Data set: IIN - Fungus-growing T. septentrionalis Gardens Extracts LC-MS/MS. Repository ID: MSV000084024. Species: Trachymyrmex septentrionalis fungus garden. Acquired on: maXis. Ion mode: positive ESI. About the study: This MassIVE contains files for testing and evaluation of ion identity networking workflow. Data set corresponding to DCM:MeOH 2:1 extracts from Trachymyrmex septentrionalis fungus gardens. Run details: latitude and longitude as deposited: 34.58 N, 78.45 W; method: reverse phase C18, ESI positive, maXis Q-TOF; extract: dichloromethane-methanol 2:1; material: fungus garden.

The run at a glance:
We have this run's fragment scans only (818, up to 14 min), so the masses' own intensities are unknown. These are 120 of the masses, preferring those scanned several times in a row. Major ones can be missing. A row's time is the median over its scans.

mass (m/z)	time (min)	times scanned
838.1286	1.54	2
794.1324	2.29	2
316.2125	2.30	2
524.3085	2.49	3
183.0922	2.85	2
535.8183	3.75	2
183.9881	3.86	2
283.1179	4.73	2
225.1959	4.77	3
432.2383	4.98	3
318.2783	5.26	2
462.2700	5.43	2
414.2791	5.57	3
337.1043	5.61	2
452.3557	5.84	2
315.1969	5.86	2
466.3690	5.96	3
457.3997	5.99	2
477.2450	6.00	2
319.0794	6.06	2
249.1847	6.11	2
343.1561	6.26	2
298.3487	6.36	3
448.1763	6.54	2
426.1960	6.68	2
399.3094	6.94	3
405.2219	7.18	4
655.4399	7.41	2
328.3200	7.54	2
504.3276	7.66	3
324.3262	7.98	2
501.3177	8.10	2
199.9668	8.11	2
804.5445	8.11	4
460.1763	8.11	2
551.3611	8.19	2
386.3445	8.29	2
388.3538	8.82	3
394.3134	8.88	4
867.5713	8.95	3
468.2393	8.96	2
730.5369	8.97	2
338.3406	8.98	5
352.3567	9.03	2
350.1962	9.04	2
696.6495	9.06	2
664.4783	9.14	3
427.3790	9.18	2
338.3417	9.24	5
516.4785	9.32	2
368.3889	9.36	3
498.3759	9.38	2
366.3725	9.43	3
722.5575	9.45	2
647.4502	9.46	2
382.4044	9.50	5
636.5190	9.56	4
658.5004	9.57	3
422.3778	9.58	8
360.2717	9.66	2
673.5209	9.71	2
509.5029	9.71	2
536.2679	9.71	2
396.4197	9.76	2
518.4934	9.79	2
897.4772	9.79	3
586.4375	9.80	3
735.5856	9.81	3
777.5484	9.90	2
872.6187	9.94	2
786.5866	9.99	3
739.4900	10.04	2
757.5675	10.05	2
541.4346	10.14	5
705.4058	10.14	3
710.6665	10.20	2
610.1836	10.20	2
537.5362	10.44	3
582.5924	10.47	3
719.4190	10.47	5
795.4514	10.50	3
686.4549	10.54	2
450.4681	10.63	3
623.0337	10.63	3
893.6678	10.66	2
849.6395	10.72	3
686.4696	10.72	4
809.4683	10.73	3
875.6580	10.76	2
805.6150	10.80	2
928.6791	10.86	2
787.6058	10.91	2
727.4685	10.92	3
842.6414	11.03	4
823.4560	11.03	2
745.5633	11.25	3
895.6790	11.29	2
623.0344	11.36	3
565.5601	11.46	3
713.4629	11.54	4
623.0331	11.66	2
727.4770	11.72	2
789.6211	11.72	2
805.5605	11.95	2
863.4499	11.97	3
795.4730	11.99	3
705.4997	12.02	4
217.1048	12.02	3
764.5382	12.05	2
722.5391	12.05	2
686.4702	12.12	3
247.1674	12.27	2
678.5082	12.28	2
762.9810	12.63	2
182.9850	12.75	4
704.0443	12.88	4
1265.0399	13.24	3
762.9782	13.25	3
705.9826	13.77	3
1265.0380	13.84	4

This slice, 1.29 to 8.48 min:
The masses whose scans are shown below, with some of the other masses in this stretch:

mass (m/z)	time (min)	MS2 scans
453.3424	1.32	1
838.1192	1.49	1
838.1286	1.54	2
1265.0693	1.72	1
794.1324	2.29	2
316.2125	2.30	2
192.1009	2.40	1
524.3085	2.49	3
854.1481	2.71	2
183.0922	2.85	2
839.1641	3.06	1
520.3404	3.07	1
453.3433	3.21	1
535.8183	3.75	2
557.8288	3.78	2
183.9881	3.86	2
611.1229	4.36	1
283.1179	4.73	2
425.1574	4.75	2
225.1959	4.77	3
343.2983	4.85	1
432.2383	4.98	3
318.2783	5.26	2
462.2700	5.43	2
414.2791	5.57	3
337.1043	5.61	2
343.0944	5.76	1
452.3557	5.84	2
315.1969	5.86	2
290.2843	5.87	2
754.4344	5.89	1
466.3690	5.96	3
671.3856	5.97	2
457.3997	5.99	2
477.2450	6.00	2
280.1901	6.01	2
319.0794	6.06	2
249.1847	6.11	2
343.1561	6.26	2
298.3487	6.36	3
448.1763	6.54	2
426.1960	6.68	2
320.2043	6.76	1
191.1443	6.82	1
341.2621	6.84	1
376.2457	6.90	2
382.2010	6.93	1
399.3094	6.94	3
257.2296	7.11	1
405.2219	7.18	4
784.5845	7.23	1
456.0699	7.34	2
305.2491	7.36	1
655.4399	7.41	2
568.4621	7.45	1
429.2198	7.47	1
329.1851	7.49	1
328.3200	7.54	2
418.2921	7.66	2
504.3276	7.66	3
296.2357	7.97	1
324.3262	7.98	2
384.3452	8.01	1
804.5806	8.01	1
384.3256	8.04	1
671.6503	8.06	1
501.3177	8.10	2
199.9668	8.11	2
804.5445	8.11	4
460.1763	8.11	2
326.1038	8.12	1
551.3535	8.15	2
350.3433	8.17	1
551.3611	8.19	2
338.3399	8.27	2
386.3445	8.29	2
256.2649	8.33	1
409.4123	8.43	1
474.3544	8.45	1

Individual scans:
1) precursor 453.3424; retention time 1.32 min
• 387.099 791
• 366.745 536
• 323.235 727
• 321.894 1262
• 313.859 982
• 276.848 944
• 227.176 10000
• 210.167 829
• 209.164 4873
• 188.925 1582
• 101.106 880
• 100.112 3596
Ion formula C24H45N4O4+; adduct and structure open. Estimated probability 0.91.
Fragment ions:
100.112 C6H14N+
209.164 C12H21N2O+
227.176 C12H23N2O2+

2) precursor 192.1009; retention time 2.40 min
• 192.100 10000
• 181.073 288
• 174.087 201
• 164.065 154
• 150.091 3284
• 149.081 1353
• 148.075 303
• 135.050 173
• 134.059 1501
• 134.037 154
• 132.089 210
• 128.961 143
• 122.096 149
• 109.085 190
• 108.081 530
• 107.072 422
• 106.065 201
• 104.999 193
Ion formula C11H14NO2+; adduct and structure open. Estimated probability 1.00.
Fragment ions:
106.065 C7H8N+ (C4H6O2 lost)
108.081 C7H10N+ (C4H4O2 lost)
122.096 C8H12N+ (C3H2O2 lost)
134.059 C8H8NO+ (C3H6O lost)
148.075 C9H10NO+ (C2H4O lost)
150.091 C9H12NO+ (C2H2O lost)
192.100 C11H14NO2+ precursor

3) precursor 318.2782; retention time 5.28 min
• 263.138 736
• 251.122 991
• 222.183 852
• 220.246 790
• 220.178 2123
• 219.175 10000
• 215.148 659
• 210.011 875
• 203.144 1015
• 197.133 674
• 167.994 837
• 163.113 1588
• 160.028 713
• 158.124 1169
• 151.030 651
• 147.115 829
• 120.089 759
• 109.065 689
Ion formula C21H36NO+; adduct and structure open. Estimated probability 0.91.
Fragment ions:
109.065 C7H9O+
203.144 C14H19O+ (C7H17N lost)
219.175 C15H23O+ (C6H13N lost)

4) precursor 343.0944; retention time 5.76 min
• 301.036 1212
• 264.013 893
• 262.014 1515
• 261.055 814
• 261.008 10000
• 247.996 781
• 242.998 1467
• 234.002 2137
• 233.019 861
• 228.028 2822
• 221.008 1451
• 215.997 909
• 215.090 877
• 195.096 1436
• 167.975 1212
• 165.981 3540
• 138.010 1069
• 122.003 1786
Ranked ion formulas (unconfirmed): C14H19N2O6S+ 0.14.

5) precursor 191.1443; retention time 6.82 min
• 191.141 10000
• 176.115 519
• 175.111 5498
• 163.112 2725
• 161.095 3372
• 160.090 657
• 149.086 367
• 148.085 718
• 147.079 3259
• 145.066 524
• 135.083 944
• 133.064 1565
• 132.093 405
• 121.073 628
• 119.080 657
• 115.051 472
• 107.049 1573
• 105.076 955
Neutral losses: C4H8 to 135.083.

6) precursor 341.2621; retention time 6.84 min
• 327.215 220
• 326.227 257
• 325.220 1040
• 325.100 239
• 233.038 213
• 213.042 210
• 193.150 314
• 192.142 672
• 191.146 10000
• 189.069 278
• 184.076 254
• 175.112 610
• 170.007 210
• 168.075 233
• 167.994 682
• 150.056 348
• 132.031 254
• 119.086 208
Ranked ion formulas (unconfirmed): C19H37N2OS+ 0.23.

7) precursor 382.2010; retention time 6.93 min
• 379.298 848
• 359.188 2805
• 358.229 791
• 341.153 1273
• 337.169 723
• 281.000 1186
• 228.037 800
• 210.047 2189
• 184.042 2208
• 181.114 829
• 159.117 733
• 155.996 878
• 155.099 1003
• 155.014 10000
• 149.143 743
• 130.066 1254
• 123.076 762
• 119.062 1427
Low-mass fragments fit 159.117 C12H15+, 130.066 C9H8N+.

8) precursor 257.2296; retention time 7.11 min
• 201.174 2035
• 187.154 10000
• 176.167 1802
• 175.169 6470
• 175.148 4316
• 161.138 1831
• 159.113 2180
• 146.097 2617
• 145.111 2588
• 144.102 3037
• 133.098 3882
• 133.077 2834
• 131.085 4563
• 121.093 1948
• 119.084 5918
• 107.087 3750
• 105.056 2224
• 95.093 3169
Unassigned.

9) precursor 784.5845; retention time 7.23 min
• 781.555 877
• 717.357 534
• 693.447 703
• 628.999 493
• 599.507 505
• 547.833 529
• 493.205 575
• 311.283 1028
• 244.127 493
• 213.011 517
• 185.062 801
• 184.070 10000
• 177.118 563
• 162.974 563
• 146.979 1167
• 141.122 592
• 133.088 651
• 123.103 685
Tentative composition C44H83NO8P+.

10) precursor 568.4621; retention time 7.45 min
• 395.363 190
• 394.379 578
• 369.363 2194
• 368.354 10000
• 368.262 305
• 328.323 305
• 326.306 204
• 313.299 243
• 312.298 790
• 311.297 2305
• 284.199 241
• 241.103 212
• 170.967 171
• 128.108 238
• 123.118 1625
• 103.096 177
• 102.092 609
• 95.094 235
C33H62NO6+; most likely C33H61NO6 as [M+H]+. No structure assigned. Estimated probability 0.86.
Fragment ions:
102.092 C5H12NO+
311.297 C20H39O2+
368.354 C23H46NO2+
Chance of each structure for C33H61NO6 [M+H]+:
CCCCCCCCCCCCCCCCCC(=O)OCCN1C(C)(C)CC(OC(=O)CCC(=O)O)CC1(C)C (in silico) 22%
not listed 78%

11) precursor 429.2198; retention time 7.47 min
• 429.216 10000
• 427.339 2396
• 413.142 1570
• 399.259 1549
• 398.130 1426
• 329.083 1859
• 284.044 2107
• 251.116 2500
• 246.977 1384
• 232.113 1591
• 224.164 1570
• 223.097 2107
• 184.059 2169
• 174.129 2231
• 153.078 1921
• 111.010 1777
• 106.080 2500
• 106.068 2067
Tentative composition C30H30NaO+. Another ion of the same compound would help confirm this. Some main peaks are unassigned, so the spectrum may be mixed.

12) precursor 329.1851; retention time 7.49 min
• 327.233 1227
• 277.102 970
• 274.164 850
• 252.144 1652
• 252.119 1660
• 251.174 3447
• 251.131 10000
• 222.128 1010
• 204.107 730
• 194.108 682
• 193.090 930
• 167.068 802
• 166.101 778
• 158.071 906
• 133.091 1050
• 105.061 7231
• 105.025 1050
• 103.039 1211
Tentative composition C19H25N2O3+.

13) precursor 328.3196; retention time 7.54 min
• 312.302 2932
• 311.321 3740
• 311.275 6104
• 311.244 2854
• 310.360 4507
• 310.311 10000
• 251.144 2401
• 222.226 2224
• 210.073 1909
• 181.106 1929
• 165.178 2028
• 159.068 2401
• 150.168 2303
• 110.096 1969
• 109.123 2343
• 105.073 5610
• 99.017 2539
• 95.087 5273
Tentative composition C20H42NO2+. Some main peaks are unassigned, so the spectrum may be mixed.

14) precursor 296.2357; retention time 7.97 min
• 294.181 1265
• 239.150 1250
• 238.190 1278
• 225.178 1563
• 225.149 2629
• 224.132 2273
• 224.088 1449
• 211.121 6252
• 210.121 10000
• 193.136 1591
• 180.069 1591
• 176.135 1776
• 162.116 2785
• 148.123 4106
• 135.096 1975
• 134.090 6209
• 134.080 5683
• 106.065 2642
Low-mass fragments fit 106.065 C7H8N+.

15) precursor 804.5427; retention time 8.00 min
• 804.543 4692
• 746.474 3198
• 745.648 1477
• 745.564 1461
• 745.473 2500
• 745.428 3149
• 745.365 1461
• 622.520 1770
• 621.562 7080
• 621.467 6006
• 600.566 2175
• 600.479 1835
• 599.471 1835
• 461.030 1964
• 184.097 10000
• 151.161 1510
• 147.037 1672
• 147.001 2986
A weak lead: PC O-36:5;O, C44H80NO8P, [M+Na]+. A better scan would help confirm this. Estimated probability 0.65.
Fragment ions:
184.097 C9H14NO3+
745.473 C41H71NaO8P+ (C3H9N lost)
746.474 C40H70NNaO8P+ (C4H10 lost)
804.543 C44H80NNaO8P+ precursor

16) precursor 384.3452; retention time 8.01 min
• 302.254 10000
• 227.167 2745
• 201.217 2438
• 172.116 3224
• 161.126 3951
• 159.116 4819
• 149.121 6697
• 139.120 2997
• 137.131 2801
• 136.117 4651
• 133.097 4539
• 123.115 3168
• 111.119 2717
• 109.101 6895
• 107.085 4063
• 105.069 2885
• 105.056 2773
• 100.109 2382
Tentative composition C23H46NO3+. A better scan would help confirm this.

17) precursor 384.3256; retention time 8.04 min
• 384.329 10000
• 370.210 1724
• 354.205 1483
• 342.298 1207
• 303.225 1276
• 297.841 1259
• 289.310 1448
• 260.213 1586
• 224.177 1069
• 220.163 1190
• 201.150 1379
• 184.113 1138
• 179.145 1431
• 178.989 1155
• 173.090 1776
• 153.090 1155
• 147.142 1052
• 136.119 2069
Tentative composition C26H42NO+. Some main peaks are unassigned, so the spectrum may be mixed.

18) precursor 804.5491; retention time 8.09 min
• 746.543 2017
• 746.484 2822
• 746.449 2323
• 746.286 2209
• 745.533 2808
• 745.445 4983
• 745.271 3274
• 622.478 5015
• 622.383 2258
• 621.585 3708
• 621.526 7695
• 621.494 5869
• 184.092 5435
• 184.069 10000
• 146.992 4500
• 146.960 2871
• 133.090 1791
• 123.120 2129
Tentative composition C44H80NNaO8P+. A better scan would help confirm this.

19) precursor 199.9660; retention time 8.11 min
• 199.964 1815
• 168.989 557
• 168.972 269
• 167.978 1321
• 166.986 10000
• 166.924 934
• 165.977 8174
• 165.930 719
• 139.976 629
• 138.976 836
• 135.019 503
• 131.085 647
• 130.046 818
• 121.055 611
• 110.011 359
C7H6NS3+; most likely C7H5NS3 as [M+H]+. No structure assigned. A better scan would help confirm this. Estimated probability 0.93.
Fragment ions:
165.977 C7H4NS2+ (H2S lost)
199.964 C7H6NS3+ precursor
Chance of each structure for C7H5NS3 [M+H]+:
2-(disulfanyl)-1,3-benzothiazole, SSc1nc2ccccc2s1 34%
not listed 66%

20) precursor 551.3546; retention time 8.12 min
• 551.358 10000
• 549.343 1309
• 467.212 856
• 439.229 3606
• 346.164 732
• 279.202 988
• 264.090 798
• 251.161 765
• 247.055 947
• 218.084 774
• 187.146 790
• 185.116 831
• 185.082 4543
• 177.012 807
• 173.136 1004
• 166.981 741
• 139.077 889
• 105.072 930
Tentative composition C29H52NaO8+. A better scan would help confirm this.

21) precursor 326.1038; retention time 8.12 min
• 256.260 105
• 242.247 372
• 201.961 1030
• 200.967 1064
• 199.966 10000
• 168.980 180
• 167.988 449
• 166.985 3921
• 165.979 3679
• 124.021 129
Tentative composition C16H24NS3+. Estimated probability 0.53.
Fragment ions:
165.979 C7H4NS2+ (C9H20S lost)
199.966 C7H6NS3+ (C9H18 lost)

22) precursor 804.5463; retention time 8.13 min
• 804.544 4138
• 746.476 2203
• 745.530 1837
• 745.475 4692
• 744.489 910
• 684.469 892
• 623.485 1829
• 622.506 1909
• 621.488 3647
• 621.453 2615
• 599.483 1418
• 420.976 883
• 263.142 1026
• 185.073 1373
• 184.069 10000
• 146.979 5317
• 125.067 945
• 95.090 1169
Tentative composition C44H80NNaO8P+. A better scan would help confirm this.

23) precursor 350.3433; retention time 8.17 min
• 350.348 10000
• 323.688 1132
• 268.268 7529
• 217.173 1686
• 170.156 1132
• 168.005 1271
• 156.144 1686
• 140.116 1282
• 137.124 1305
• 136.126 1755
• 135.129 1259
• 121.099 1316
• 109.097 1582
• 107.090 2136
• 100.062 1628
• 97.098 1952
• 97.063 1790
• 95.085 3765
Unassigned.

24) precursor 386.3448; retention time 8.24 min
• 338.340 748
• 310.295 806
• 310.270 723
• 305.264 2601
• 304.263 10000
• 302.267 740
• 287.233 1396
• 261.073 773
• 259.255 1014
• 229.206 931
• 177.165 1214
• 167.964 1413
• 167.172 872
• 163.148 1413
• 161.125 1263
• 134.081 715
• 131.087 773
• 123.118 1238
Low-mass fragments fit 163.148 C12H19+, 134.081 C5H12NO3+, 123.118 C9H15+.

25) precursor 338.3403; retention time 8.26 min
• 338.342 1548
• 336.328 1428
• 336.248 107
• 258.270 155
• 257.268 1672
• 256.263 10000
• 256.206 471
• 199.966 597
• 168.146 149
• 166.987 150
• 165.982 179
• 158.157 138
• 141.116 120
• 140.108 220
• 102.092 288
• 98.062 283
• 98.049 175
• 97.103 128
[M+H]+ of C22H43NO; a weak lead is N-cyclohexylhexadecanamide, CCCCCCCCCCCCCCCC(=O)NC1CCCCC1 or something close to it. A better scan would help confirm this. Estimated probability 0.67.
Fragment ions:
256.263 C16H34NO+ (C6H10 lost)
338.342 C22H44NO+ precursor

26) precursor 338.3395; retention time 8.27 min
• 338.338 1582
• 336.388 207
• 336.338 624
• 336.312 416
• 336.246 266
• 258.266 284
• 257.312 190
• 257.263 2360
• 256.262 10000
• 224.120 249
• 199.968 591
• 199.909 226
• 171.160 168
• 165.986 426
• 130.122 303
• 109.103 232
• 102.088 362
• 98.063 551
[M+H]+ of C22H43NO; a weak lead is N-cyclohexylhexadecanamide, CCCCCCCCCCCCCCCC(=O)NC1CCCCC1 or something close to it. A better scan would help confirm this. Estimated probability 0.67.
Fragment ions:
256.262 C16H34NO+ (C6H10 lost)
338.338 C22H44NO+ precursor

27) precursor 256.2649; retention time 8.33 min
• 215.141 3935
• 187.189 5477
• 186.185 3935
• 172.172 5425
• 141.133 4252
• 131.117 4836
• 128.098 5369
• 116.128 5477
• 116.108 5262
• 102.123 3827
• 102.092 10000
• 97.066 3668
Tentative composition C16H34NO+. This spectrum alone may not be enough to confirm it.

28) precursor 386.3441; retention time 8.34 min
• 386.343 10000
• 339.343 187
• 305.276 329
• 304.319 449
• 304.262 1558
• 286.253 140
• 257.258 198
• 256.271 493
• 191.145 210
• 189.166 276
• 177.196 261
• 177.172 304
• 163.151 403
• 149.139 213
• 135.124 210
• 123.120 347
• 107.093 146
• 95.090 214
Tentative composition C26H44NO+. A better scan would help confirm this.

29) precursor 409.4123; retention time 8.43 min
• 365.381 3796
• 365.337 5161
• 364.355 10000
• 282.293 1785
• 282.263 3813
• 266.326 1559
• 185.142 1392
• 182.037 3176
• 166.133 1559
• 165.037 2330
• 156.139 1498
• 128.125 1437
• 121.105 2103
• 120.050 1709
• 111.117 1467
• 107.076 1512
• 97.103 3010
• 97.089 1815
Neutral losses: C2H7N to 364.355. Low-mass fragments fit 111.117 C8H15+.

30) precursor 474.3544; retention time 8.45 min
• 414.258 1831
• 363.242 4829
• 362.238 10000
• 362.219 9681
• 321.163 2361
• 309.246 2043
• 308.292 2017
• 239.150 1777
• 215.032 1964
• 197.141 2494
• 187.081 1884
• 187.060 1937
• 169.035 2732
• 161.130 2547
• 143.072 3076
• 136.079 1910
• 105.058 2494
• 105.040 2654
Tentative composition C27H49NNaO4+. Another ion of the same compound would help confirm this.

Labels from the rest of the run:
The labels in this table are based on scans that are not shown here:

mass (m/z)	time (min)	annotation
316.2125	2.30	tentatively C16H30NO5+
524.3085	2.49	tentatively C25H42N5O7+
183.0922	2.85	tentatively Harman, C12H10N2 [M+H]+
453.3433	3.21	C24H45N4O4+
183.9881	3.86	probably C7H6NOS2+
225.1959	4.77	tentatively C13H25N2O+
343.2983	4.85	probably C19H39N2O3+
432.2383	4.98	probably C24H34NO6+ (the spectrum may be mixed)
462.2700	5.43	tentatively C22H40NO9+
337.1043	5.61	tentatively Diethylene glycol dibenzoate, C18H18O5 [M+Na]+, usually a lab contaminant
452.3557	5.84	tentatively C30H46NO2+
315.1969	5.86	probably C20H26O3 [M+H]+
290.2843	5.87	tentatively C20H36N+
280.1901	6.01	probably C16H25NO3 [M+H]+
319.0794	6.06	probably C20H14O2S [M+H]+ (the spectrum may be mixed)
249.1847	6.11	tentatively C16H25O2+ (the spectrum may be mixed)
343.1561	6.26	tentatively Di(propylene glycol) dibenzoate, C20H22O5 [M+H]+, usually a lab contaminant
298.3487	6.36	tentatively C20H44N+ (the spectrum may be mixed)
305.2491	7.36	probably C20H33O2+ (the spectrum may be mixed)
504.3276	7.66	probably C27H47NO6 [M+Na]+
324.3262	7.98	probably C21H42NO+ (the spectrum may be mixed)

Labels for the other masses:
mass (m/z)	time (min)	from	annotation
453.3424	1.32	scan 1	C24H45N4O4+
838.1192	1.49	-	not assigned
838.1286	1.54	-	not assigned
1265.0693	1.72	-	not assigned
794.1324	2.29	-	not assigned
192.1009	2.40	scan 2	C11H14NO2+
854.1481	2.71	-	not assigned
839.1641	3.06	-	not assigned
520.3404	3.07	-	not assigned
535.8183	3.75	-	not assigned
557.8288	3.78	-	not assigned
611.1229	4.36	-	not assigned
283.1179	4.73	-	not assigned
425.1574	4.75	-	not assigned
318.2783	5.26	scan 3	C21H36NO+
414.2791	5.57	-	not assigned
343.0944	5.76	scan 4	not assigned
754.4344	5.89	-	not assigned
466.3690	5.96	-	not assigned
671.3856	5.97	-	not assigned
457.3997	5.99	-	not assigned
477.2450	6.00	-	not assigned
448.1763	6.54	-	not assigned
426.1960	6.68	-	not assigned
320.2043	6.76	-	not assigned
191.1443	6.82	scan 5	not assigned
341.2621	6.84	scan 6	not assigned
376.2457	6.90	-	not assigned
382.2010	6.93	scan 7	not assigned
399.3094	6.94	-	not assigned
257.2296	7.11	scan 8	not assigned
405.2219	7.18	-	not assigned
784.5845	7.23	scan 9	tentatively C44H83NO8P+
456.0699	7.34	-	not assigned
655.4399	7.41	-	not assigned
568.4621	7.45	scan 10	probably C33H61NO6 [M+H]+
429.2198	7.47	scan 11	tentatively C30H30NaO+ (the spectrum may be mixed)
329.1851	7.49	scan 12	tentatively C19H25N2O3+
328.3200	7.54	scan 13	tentatively C20H42NO2+ (the spectrum may be mixed)
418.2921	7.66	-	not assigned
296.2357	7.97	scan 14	not assigned
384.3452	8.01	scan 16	tentatively C23H46NO3+
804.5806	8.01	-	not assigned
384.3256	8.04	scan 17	tentatively C26H42NO+ (the spectrum may be mixed)
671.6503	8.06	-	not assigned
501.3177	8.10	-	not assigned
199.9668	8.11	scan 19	probably C7H5NS3 [M+H]+
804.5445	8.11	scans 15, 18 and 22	tentatively PC O-36:5;O, C44H80NO8P [M+Na]+
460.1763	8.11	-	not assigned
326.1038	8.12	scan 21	tentatively C16H24NS3+
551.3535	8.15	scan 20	tentatively C29H52NaO8+
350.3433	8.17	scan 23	not assigned
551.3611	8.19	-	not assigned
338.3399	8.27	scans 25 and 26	tentatively N-cyclohexylhexadecanamide or an isomer, C22H43NO [M+H]+, usually a lab contaminant
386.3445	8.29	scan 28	tentatively C26H44NO+
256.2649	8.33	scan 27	tentatively C16H34NO+
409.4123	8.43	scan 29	not assigned
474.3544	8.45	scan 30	tentatively C27H49NNaO4+